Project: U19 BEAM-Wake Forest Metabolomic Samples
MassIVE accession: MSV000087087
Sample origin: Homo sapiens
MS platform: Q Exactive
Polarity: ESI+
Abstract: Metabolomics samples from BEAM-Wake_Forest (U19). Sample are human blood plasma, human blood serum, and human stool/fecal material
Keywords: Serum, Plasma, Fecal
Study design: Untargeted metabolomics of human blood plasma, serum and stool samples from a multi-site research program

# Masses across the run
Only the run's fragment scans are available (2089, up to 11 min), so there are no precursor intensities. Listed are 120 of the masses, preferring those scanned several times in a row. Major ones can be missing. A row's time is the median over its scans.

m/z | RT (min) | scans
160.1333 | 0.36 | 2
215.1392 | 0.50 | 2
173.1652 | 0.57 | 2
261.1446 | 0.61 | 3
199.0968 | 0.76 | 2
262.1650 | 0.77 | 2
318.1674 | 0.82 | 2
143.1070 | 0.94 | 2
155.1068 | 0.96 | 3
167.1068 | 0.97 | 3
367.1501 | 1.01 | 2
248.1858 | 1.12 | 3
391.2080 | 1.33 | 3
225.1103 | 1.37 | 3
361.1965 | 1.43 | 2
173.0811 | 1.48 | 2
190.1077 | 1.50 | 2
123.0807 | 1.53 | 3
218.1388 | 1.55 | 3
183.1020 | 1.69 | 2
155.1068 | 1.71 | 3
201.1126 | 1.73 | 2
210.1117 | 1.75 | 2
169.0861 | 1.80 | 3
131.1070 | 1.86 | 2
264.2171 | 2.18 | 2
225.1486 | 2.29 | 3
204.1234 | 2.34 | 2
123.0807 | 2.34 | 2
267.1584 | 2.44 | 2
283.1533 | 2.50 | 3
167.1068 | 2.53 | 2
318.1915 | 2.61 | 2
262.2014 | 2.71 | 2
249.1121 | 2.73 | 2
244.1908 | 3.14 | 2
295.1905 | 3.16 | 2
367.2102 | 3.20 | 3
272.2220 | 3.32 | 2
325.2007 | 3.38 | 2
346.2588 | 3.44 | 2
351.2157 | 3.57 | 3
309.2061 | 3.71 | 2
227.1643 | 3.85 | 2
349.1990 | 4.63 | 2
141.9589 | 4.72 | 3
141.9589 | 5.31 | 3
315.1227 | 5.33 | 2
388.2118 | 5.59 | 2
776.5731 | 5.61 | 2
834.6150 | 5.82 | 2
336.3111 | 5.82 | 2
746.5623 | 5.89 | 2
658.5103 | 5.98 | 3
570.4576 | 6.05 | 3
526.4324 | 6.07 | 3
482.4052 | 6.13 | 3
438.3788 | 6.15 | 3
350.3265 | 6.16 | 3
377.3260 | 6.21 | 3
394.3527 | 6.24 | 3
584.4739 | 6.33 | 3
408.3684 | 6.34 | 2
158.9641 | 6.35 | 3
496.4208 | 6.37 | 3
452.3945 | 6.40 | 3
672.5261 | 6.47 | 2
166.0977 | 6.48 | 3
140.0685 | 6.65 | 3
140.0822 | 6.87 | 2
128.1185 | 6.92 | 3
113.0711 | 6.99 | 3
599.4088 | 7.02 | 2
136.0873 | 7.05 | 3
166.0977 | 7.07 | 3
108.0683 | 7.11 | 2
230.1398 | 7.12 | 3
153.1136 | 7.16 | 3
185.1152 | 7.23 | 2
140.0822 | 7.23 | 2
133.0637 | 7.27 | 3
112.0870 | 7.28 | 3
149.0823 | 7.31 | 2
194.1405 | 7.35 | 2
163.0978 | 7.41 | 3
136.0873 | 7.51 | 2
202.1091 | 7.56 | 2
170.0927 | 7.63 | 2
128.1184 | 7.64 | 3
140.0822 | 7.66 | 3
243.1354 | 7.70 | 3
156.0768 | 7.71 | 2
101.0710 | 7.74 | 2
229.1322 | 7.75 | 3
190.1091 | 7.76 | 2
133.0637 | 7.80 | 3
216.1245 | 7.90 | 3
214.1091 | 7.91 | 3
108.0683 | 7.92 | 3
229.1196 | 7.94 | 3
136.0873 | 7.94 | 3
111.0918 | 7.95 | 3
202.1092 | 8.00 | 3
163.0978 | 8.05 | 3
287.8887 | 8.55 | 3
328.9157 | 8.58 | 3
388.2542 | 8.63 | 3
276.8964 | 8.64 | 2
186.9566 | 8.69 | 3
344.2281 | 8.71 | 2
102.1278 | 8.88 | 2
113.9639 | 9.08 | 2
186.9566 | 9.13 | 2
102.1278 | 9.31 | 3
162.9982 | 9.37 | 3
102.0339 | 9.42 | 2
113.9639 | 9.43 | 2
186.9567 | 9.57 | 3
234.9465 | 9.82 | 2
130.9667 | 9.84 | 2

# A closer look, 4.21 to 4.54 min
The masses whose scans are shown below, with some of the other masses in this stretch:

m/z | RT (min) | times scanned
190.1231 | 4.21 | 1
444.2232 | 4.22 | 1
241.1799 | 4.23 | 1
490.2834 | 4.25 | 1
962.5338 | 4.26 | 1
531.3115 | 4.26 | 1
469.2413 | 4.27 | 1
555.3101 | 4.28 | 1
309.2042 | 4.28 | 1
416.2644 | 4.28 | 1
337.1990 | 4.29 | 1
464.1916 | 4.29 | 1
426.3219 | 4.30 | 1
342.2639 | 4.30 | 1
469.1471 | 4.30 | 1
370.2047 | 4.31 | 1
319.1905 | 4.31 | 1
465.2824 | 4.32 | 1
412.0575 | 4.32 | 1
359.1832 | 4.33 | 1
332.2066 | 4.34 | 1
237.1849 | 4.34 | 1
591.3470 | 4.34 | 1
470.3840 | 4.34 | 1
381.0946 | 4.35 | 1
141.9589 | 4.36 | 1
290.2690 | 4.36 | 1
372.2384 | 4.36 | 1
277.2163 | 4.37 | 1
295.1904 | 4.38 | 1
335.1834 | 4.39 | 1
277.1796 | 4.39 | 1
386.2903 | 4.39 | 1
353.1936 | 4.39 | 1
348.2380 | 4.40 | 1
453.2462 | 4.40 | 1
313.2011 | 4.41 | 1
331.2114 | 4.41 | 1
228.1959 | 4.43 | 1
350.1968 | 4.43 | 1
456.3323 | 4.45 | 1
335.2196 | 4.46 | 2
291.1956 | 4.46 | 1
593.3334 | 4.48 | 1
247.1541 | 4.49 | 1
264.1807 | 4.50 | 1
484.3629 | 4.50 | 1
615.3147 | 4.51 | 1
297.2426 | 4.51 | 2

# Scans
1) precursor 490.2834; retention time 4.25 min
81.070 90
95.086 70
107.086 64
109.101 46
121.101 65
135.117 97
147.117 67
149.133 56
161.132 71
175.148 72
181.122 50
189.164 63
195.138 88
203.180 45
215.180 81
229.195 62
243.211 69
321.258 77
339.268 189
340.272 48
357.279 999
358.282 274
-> Composition C24H44NO7S+; not identified further.

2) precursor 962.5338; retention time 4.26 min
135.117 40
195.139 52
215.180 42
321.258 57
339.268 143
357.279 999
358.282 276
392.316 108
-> [2M+NH4]+ of C24H40O7S; probably CC(CCC(=O)O)C1CCC2C3CCC4CC(OS(=O)(=O)O)CCC4(C)C3CC(O)C12C or a near isomer. (p = 0.78). Class: Steroids and steroid derivatives. Another ion of the same compound would help confirm this.
Fragment ions: 135.117 = C10H15+; 195.139 = C12H19O2+; 215.180 = C16H23+; 321.258 = C24H33+; 339.268 = C24H35O+; 357.279 = C24H37O2+; 392.316 = C24H42NO3+

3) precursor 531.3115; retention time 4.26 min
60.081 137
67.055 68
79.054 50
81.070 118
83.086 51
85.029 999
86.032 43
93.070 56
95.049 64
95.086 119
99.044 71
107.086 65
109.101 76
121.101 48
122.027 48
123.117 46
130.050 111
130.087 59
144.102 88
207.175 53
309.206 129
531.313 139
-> Ion formula probably C26H47N2O7S+. Another ion of the same compound would help confirm this. (p = 0.76).
Fragment ions: 60.081 = C3H10N+; 67.055 = C5H7+; 79.054 = C6H7+; 81.070 = C6H9+; 83.086 = C6H11+; 85.029 = C4H5O2+; 93.070 = C7H9+; 95.049 = C6H7O+; 95.086 = C7H11+; 99.044 = C5H7O2+; 107.086 = C8H11+; 109.101 = C8H13+; 121.101 = C9H13+; 122.027 = C3H8NO2S+; 123.117 = C9H15+; 130.050 = C5H8NO3+; 130.087 = C6H12NO2+; 144.102 = C7H14NO2+; 207.175 = C14H23O+; 309.206 = C18H29O4+; 531.313 = C26H47N2O7S+ precursor

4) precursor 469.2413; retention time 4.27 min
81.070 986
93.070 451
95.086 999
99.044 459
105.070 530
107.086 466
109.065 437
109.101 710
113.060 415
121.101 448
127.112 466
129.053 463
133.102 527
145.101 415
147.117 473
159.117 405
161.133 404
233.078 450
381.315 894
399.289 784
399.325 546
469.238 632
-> C22H38NaO9+; most likely C22H38O9 as [M+Na]+. No structure assigned. A better scan would help confirm this. (p = 0.88).
Fragment ions: 81.070 = C6H9+; 93.070 = C7H9+; 95.086 = C7H11+; 99.044 = C5H7O2+; 105.070 = C8H9+; 107.086 = C8H11+; 109.065 = C7H9O+; 109.101 = C8H13+; 113.060 = C6H9O2+; 121.101 = C9H13+; 127.112 = C8H15O+; 129.053 = C4H10NaO3+; 133.102 = C10H13+; 145.101 = C11H13+; 147.117 = C11H15+; 159.117 = C12H15+; 161.133 = C12H17+; 233.078 = C11H14NaO4+; 469.238 = C22H38NaO9+ precursor

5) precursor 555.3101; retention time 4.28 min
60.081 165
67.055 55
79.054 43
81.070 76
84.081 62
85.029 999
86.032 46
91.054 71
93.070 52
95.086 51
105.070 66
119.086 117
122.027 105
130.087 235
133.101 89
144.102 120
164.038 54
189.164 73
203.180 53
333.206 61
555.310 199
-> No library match. Formula candidates: C28H47N2O7S+, score 0.61. If C28H47N2O7S+: assigned product ions: 333.206 C20H29O4+, 203.180 C15H23+, 189.164 C14H21+, 164.038 C5H10NO3S+, 144.102 C7H14NO2+, 133.101 C10H13+, 130.087 C6H12NO2+, 122.027 C3H8NO2S+, 119.086 C9H11+, 105.070 C8H9+, 95.086 C7H11+, 93.070 C7H9+, 91.054 C7H7+, 85.029 C4H5O2+, 84.081 C5H10N+, 81.070 C6H9+, 79.054 C6H7+, 67.055 C5H7+, 60.081 C3H10N+.

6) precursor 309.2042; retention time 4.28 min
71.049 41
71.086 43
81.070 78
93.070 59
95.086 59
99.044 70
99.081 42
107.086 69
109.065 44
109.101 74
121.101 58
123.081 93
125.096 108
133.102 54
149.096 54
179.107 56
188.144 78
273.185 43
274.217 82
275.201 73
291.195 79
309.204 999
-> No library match. No confident formula. Precursor loses H2O to 291.195. By mass alone: 149.096 C10H13O+, 125.096 C8H13O+, 109.101 C8H13+, 109.065 C7H9O+, 107.086 C8H11+, 99.081 C6H11O+, 99.044 C5H7O2+, 95.086 C7H11+, 93.070 C7H9+, 81.070 C6H9+, 71.086 C5H11+, 71.049 C4H7O+.

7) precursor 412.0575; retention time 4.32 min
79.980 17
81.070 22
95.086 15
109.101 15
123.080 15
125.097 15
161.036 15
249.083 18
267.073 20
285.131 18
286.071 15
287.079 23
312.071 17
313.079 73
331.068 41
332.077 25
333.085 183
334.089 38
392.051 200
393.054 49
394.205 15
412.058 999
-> Tentatively Carboxylic acid celecoxib, NS(=O)(=O)c1ccc(-n2nc(C(F)(F)F)cc2-c2ccc(C(=O)O)cc2)cc1 or a related isomer (C17H12F3N3O4S, [M+H]+). (p = 0.52).
Structure candidates for C17H12F3N3O4S [M+H]+, most likely first: Carboxylic acid celecoxib, NS(=O)(=O)c1ccc(-n2nc(C(F)(F)F)cc2-c2ccc(C(=O)O)cc2)cc1, p=0.42; none of these, p=0.58
Fragment ions: 81.070 = C6H9+; 95.086 = C7H11+; 123.080 = C8H11O+; 249.083 = C16H10FN2+ loss of CH3F2NO4S; 267.073 = C16H9F2N2+ loss of CH4FNO4S; 286.071 = C16H13FNOS+ loss of CF2N2O3; 287.079 = C16H10F3N2+ loss of CH3NO4S; 313.079 = C17H11F2N2O2+ loss of H2FNO2S; 331.068 = C17H10F3N2O2+ loss of H3NO2S; 332.077 = C17H11F3N2O2+•; 333.085 = C17H12F3N2O2+ loss of HNO2S; 392.051 = C17H12F2N3O4S+ loss of HF; 412.058 = C17H13F3N3O4S+ precursor

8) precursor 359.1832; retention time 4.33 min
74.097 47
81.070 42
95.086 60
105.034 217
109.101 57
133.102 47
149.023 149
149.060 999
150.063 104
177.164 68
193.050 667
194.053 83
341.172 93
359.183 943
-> Ion formula probably C19H28NaO5+. (p = 0.58).
Fragment ions: 81.070 = C6H9+; 95.086 = C7H11+; 105.034 = C7H5O+; 109.101 = C8H13+; 133.102 = C10H13+; 149.023 = C8H5O3+; 149.060 = C9H9O2+; 177.164 = C13H21+ loss of C6H7NaO5; 193.050 = C10H9O4+ loss of C9H19NaO; 341.172 = C19H26NaO4+ loss of H2O; 359.183 = C19H28NaO5+ precursor

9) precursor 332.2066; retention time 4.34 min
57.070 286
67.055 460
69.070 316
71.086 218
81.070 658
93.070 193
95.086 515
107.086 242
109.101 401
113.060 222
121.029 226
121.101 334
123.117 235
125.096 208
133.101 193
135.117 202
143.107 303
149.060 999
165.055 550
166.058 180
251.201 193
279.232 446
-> Ion formula probably C16H30NO6+. A better scan would help confirm this. (p = 0.77).
Fragment ions: 57.070 = C4H9+; 67.055 = C5H7+; 69.070 = C5H9+; 71.086 = C5H11+; 81.070 = C6H9+; 93.070 = C7H9+; 95.086 = C7H11+; 107.086 = C8H11+; 109.101 = C8H13+; 113.060 = C6H9O2+; 121.029 = C7H5O2+; 121.101 = C9H13+; 123.117 = C9H15+; 125.096 = C8H13O+; 133.101 = C10H13+; 135.117 = C10H15+ loss of C6H15NO6; 143.107 = C8H15O2+ loss of C8H15NO4; 149.060 = C9H9O2+; 165.055 = C9H9O3+

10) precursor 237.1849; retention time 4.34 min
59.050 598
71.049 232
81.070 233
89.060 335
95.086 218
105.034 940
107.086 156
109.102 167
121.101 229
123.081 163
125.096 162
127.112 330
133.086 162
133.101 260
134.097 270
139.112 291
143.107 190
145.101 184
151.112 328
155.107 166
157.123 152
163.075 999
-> C15H25O2+; most likely C15H24O2 as [M+H]+. No structure assigned. (p = 0.93).
Fragment ions: 59.050 = C3H7O+ loss of C12H18O; 71.049 = C4H7O+ loss of C11H18O; 81.070 = C6H9+ loss of C9H16O2; 95.086 = C7H11+ loss of C8H14O2; 105.034 = C7H5O+; 107.086 = C8H11+ loss of C7H14O2; 109.102 = C8H13+ loss of C7H12O2; 121.101 = C9H13+ loss of C6H12O2; 123.081 = C8H11O+ loss of C7H14O; 125.096 = C8H13O+ loss of C7H12O; 127.112 = C8H15O+ loss of C7H10O; 133.101 = C10H13+ loss of C5H12O2; 139.112 = C9H15O+ loss of C6H10O; 143.107 = C8H15O2+ loss of C7H10; 151.112 = C10H15O+ loss of C5H10O; 155.107 = C9H15O2+ loss of C6H10; 157.123 = C9H17O2+ loss of C6H8

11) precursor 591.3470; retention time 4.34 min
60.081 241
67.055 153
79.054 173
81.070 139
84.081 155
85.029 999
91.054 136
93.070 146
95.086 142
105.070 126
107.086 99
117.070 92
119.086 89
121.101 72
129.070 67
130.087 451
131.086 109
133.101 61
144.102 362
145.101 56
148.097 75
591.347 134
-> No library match. Formula candidates: C32H51N2O6S+, score 0.10. By mass alone: 148.097 C6H14NO3+, 145.101 C11H13+, 144.102 C7H14NO2+, 133.101 C10H13+, 131.086 C10H11+, 130.087 C6H12NO2+, 129.070 C10H9+, 121.101 C9H13+, 119.086 C9H11+, 117.070 C9H9+, 107.086 C8H11+, 105.070 C8H9+, 95.086 C7H11+, 93.070 C7H9+, 91.054 C7H7+, 85.029 C4H5O2+, 84.081 C5H10N+, 81.070 C6H9+, 79.054 C6H7+, 67.055 C5H7+, 60.081 C3H10N+.

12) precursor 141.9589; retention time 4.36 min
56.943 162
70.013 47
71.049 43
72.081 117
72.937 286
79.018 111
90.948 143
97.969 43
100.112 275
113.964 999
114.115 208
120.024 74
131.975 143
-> Likely inorganic or metal-containing ion. (p = 0.80)

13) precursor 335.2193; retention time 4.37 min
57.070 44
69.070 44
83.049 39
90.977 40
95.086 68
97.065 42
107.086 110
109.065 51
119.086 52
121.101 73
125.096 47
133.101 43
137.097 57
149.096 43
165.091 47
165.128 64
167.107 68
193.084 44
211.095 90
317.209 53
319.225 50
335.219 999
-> Ion formula probably C18H32NaO4+. (p = 0.58).
Fragment ions: 57.070 = C4H9+; 69.070 = C5H9+; 83.049 = C5H7O+; 95.086 = C7H11+; 97.065 = C6H9O+; 107.086 = C8H11+; 109.065 = C7H9O+; 119.086 = C9H11+; 121.101 = C9H13+; 125.096 = C8H13O+; 133.101 = C10H13+; 137.097 = C9H13O+ loss of C9H19NaO3; 149.096 = C10H13O+; 165.091 = C10H13O2+; 165.128 = C11H17O+ loss of C7H15NaO3; 167.107 = C10H15O2+ loss of C8H17NaO2; 193.084 = C9H14NaO3+ loss of C9H18O; 211.095 = C9H16NaO4+ loss of C9H16; 317.209 = C18H30NaO3+ loss of H2O; 335.219 = C18H32NaO4+ precursor

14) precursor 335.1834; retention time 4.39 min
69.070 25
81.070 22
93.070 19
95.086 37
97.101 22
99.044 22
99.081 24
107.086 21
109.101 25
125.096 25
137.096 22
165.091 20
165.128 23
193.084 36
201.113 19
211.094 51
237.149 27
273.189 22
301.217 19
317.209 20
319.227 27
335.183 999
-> C17H28NaO5+; most likely C17H28O5 as [M+Na]+. No structure assigned. Another ion of the same compound would help confirm this. (p = 0.88).
Fragment ions: 69.070 = C5H9+; 81.070 = C6H9+; 93.070 = C7H9+; 95.086 = C7H11+; 97.101 = C7H13+; 99.044 = C5H7O2+; 99.081 = C6H11O+; 107.086 = C8H11+; 109.101 = C8H13+; 125.096 = C8H13O+; 137.096 = C9H13O+ loss of C8H15NaO4; 165.091 = C10H13O2+ loss of C7H15NaO3; 165.128 = C11H17O+ loss of C6H11NaO4; 193.084 = C9H14NaO3+ loss of C8H14O2; 201.113 = C10H17O4+ loss of C7H11NaO; 211.094 = C9H16NaO4+ loss of C8H12O; 237.149 = C14H21O3+ loss of C3H7NaO2; 335.183 = C17H28NaO5+ precursor

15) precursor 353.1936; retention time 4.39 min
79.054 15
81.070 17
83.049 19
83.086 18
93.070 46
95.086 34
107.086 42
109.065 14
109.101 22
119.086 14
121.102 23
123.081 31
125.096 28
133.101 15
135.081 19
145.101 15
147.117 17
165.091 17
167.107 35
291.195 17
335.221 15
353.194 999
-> Ion formula probably C17H30NaO6+. Another ion of the same compound would help confirm this. (p = 0.80).
Fragment ions: 79.054 = C6H7+; 81.070 = C6H9+; 83.049 = C5H7O+; 83.086 = C6H11+; 93.070 = C7H9+; 95.086 = C7H11+; 107.086 = C8H11+; 109.065 = C7H9O+; 109.101 = C8H13+; 119.086 = C9H11+; 121.102 = C9H13+; 123.081 = C8H11O+; 125.096 = C8H13O+; 133.101 = C10H13+; 135.081 = C9H11O+; 145.101 = C11H13+; 147.117 = C11H15+; 165.091 = C10H13O2+; 167.107 = C10H15O2+ loss of C7H15NaO4; 353.194 = C17H30NaO6+ precursor

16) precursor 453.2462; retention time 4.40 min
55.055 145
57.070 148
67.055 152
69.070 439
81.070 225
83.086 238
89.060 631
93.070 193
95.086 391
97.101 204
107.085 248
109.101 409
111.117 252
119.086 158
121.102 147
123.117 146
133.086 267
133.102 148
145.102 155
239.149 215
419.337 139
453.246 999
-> Ion formula probably C22H38NaO8+.
Fragment ions: 55.055 = C4H7+; 57.070 = C4H9+; 67.055 = C5H7+; 69.070 = C5H9+; 81.070 = C6H9+; 83.086 = C6H11+; 89.060 = C4H9O2+; 93.070 = C7H9+; 95.086 = C7H11+; 97.101 = C7H13+; 107.085 = C8H11+; 109.101 = C8H13+; 111.117 = C8H15+; 119.086 = C9H11+; 121.102 = C9H13+; 123.117 = C9H15+; 133.086 = C6H13O3+; 133.102 = C10H13+; 145.102 = C11H13+; 239.149 = C10H23O6+; 453.246 = C22H38NaO8+ precursor

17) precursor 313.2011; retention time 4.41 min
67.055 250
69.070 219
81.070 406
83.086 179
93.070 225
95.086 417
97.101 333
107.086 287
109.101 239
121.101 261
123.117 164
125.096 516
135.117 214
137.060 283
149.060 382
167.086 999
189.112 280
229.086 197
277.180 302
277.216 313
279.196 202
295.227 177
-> Appears at about the same time as scan 14, and together they fit one molecule, C17H28O5, as [M+Na]+ there and [M+H]+ here. So this ion is probably C17H29O5+.
Fragment ions: 67.055 = C5H7+; 69.070 = C5H9+; 81.070 = C6H9+; 83.086 = C6H11+; 93.070 = C7H9+; 95.086 = C7H11+; 97.101 = C7H13+; 107.086 = C8H11+; 109.101 = C8H13+; 121.101 = C9H13+ loss of C8H16O5; 123.117 = C9H15+ loss of C8H14O5; 125.096 = C8H13O+ loss of C9H16O4; 135.117 = C10H15+ loss of C7H14O5; 137.060 = C8H9O2+ loss of C9H20O3; 149.060 = C9H9O2+; 167.086 = C13H11+; 189.112 = C9H17O4+ loss of C8H12O; 277.180 = C17H25O3+ loss of 2 H2O

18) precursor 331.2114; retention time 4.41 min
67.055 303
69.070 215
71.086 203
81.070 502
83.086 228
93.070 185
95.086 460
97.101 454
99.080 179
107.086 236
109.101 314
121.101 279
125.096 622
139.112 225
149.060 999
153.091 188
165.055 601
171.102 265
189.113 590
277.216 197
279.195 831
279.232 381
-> C17H31O6+; most likely C17H30O6 as [M+H]+. No structure assigned. (p = 0.72).
Fragment ions: 67.055 = C5H7+; 69.070 = C5H9+; 71.086 = C5H11+; 81.070 = C6H9+; 83.086 = C6H11+; 93.070 = C7H9+; 95.086 = C7H11+; 97.101 = C7H13+; 99.080 = C6H11O+; 107.086 = C8H11+; 109.101 = C8H13+; 121.101 = C9H13+; 125.096 = C8H13O+; 139.112 = C9H15O+ loss of C8H16O5; 149.060 = C9H9O2+; 153.091 = C9H13O2+ loss of C8H18O4; 165.055 = C9H9O3+; 171.102 = C9H15O3+ loss of C8H16O3; 189.113 = C9H17O4+ loss of C8H14O2

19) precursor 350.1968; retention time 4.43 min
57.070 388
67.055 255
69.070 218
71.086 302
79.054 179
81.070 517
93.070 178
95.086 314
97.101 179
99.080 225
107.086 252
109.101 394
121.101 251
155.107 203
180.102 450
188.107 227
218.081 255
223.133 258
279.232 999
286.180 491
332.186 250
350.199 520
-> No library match. No confident formula. Precursor loses H2O to 332.186, CH2O2 + H2O to 286.180. By mass alone: 155.107 C9H15O2+, 121.101 C9H13+, 109.101 C8H13+, 107.086 C8H11+, 99.080 C6H11O+, 97.101 C7H13+, 95.086 C7H11+, 93.070 C7H9+, 81.070 C6H9+, 79.054 C6H7+, 71.086 C5H11+, 69.070 C5H9+, 67.055 C5H7+, 57.070 C4H9+.

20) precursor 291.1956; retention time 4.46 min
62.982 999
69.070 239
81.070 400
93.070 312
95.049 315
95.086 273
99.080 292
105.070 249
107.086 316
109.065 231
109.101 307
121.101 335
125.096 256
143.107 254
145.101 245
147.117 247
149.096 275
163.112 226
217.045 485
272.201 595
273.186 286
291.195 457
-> C18H27O3+; most likely C18H26O3 as [M+H]+. No structure assigned. (p = 0.84).
Fragment ions: 69.070 = C5H9+; 81.070 = C6H9+; 93.070 = C7H9+ loss of C11H18O3; 95.049 = C6H7O+ loss of C12H20O2; 95.086 = C7H11+ loss of C11H16O3; 99.080 = C6H11O+ loss of C12H16O2; 105.070 = C8H9+ loss of C10H18O3; 107.086 = C8H11+ loss of C10H16O3; 109.065 = C7H9O+ loss of C11H18O2; 109.101 = C8H13+ loss of C10H14O3; 121.101 = C9H13+ loss of C9H14O3; 125.096 = C8H13O+ loss of C10H14O2; 143.107 = C8H15O2+ loss of C10H12O; 145.101 = C11H13+ loss of C7H14O3; 147.117 = C11H15+ loss of C7H12O3; 149.096 = C10H13O+ loss of C8H14O2; 163.112 = C11H15O+ loss of C7H12O2; 273.186 = C18H25O2+ loss of H2O; 291.195 = C18H27O3+ precursor

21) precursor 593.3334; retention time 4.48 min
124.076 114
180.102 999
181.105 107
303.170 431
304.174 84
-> Tentatively Urobilinogen, CCC1=C(C)C(Cc2[nH]c(Cc3[nH]c(CC4NC(=O)C(C)=C4CC)c(C)c3CCC(=O)O)c(CCC(=O)O)c2C)NC1=O (C33H44N4O6, [M+H]+). (p = 0.64). Class: Tetrapyrroles and derivatives.
Structure candidates for C33H44N4O6 [M+H]+, most likely first: Urobilinogen, CCC1=C(C)C(Cc2[nH]c(Cc3[nH]c(CC4NC(=O)C(C)=C4CC)c(C)c3CCC(=O)O)c(CCC(=O)O)c2C)NC1=O, p=0.64; CCC1=C(C)C(Cc2[nH]c(Cc3[nH]c(CC4NC(=O)C(CC)=C4C)c(C)c3CCC(=O)O)c(CCC(=O)O)c2C)NC1=O, p=0.06; none of these, p=0.30
Fragment ions: 124.076 = C7H10NO+; 180.102 = C10H14NO2+; 303.170 = C17H23N2O3+

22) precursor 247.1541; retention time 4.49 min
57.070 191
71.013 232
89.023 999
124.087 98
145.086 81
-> Tentatively dibutyl (s)-malate, CCCCOC(=O)CC(O)C(=O)OCCCC (C12H22O5, [M+H]+). (p = 0.67). Class: Hydroxy acids and derivatives.
Structure candidates for C12H22O5 [M+H]+, most likely first: dibutyl (s)-malate, CCCCOC(=O)CC(O)C(=O)OCCCC, p=0.67; none of these, p=0.33
Fragment ions: 57.070 = C4H9+ loss of C8H14O5; 71.013 = C3H3O2+ loss of C9H20O3; 89.023 = C3H5O3+ loss of C9H18O2; 145.086 = C7H13O3+ loss of C5H10O2

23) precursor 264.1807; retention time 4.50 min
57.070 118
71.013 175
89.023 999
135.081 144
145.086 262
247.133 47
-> Appears at about the same time as scan 22, and the two masses fit one molecule, C12H22O5, as [M+H]+ there and [M+NH4]+ here. Likely dibutyl (s)-malate, CCCCOC(=O)CC(O)C(=O)OCCCC (C12H22O5, [M+NH4]+). (p = 0.72).
Structure candidates for C12H22O5 [M+NH4]+, most likely first: dibutyl (s)-malate, CCCCOC(=O)CC(O)C(=O)OCCCC, p=0.72; none of these, p=0.28
Fragment ions: 57.070 = C4H9+; 71.013 = C3H3O2+; 89.023 = C3H5O3+ loss of C9H21NO2; 135.081 = C9H11O+; 145.086 = C7H13O3+ loss of C5H13NO2

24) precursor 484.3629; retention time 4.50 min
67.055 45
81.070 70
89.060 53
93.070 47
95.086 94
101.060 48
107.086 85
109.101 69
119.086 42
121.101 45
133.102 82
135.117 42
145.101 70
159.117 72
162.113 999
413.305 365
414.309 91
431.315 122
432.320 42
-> Ion formula probably C27H50NO6+. (p = 0.83). Class: Steroids and steroid derivatives.
Fragment ions: 67.055 = C5H7+; 81.070 = C6H9+; 93.070 = C7H9+; 95.086 = C7H11+; 101.060 = C5H9O2+; 107.086 = C8H11+; 109.101 = C8H13+; 119.086 = C9H11+; 121.101 = C9H13+; 133.102 = C10H13+; 135.117 = C10H15+; 145.101 = C11H13+; 159.117 = C12H15+; 162.113 = C7H16NO3+; 413.305 = C27H41O3+; 431.315 = C27H43O4+ loss of 2 H2O + NH3

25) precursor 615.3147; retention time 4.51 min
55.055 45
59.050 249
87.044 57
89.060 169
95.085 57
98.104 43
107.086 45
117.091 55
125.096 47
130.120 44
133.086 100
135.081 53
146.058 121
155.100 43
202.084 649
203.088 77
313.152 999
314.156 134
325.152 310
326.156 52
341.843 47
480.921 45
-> Elutes with scan 21, and the two masses fit one molecule, C33H44N4O6, as [M+H]+ there and [M+Na]+ here. So this ion is probably C33H44N4NaO6+.
Structure candidates for C33H44N4O6 [M+Na]+, most likely first: Urobilinogen, CCC1=C(C)C(Cc2[nH]c(Cc3[nH]c(CC4NC(=O)C(C)=C4CC)c(C)c3CCC(=O)O)c(CCC(=O)O)c2C)NC1=O, p=0.56; CCC1=C(C)C(Cc2[nH]c(Cc3[nH]c(CC4NC(=O)C(CC)=C4C)c(C)c3CCC(=O)O)c(CCC(=O)O)c2C)NC1=O, p=0.16; none of these, p=0.28
Fragment ions: 55.055 = C4H7+; 59.050 = C3H7O+; 87.044 = C4H7O2+; 95.085 = C7H11+; 107.086 = C8H11+; 117.091 = C6H13O2+; 125.096 = C8H13O+; 135.081 = C9H11O+; 146.058 = C7H9NNaO+; 202.084 = C10H13NNaO2+; 313.152 = C16H22N2NaO3+

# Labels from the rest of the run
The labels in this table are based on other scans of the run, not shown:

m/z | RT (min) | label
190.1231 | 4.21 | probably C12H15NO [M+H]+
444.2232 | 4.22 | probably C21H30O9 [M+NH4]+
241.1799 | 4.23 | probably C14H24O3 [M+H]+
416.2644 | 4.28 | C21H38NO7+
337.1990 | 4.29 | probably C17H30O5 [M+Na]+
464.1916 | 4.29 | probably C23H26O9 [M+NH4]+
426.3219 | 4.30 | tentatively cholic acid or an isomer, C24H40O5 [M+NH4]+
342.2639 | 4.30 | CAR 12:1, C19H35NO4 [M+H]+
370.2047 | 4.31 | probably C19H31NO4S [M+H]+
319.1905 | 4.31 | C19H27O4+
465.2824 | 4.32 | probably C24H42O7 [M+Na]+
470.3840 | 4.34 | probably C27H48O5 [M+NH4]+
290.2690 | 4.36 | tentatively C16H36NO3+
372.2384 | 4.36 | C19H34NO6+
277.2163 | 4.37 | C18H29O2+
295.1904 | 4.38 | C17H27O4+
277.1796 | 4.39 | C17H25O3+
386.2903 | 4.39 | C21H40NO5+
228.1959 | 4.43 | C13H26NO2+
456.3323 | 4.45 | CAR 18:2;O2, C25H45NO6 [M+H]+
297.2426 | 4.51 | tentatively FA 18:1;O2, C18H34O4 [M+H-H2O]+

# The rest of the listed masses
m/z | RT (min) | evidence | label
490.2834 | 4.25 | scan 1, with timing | probably [M+NH4]+ of the molecule that gives 962.5338 (C24H40O7S)
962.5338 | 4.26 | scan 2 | likely CC(CCC(=O)O)C1CCC2C3CCC4CC(OS(=O)(=O)O)CCC4(C)C3CC(O)C12C or an isomer, C24H40O7S [2M+NH4]+
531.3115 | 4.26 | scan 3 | tentatively C26H47N2O7S+
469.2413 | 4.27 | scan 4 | probably C22H38O9 [M+Na]+
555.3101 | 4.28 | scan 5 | unknown
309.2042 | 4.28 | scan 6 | unknown
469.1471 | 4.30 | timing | probably [M+Na]+ of the molecule that gives 464.1916 (C23H26O9)
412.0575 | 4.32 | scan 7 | tentatively Carboxylic acid celecoxib or an isomer, C17H12F3N3O4S [M+H]+
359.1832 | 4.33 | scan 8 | tentatively C19H28NaO5+
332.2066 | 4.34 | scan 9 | tentatively C16H30NO6+
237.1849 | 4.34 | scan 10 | probably C15H24O2 [M+H]+
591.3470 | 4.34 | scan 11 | unknown
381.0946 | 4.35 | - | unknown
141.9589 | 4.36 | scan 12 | probably an inorganic or metal-containing ion
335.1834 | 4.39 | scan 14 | probably C17H28O5 [M+Na]+
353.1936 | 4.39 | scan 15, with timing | probably [M+Na]+ of the molecule that gives 331.2114 (C17H30O6)
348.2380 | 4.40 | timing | probably [M+NH4]+ of the molecule that gives 331.2114 (C17H30O6)
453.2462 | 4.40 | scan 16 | tentatively C22H38NaO8+
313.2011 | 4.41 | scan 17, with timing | probably [M+H-H2O]+ of the molecule that gives 331.2114 (C17H30O6)
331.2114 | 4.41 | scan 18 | probably C17H30O6 [M+H]+
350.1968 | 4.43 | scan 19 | unknown
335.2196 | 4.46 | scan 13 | tentatively C18H32NaO4+
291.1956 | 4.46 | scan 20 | probably C18H26O3 [M+H]+
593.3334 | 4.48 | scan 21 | tentatively Urobilinogen, C33H44N4O6 [M+H]+
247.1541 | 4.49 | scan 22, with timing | probably [M+H]+ of the molecule that gives 264.1807 (likely dibutyl (s)-malate), usually a lab contaminant
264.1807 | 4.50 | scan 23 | likely dibutyl (s)-malate, C12H22O5 [M+NH4]+, usually a lab contaminant
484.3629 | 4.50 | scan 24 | tentatively C27H50NO6+
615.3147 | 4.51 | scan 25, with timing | probably [M+Na]+ of the molecule that gives 593.3334 (tentatively Urobilinogen)

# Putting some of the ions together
- At 4.26 min, 2 masses probably come from one molecule, likely CC(CCC(=O)O)C1CCC2C3CCC4CC(OS(=O)(=O)O)CCC4(C)C3CC(O)C12C or an isomer (C24H40O7S): 962.5338 [2M+NH4]+ and 490.2834 [M+NH4]+.
- At 4.29 min, 2 masses probably come from one molecule, C23H26O9: 464.1916 [M+NH4]+ and 469.1471 [M+Na]+.
- At 4.41 min, 4 masses probably come from one molecule, C17H30O6: 331.2114 [M+H]+, 353.1936 [M+Na]+, 348.2380 [M+NH4]+ and 313.2011 [M+H-H2O]+.
- At 4.48 min, 2 masses probably come from one molecule, tentatively Urobilinogen (C33H44N4O6): 593.3334 [M+H]+ and 615.3147 [M+Na]+.
- At 4.50 min, 2 masses probably come from one molecule, likely dibutyl (s)-malate (C12H22O5), usually a lab contaminant: 264.1807 [M+NH4]+ and 247.1541 [M+H]+.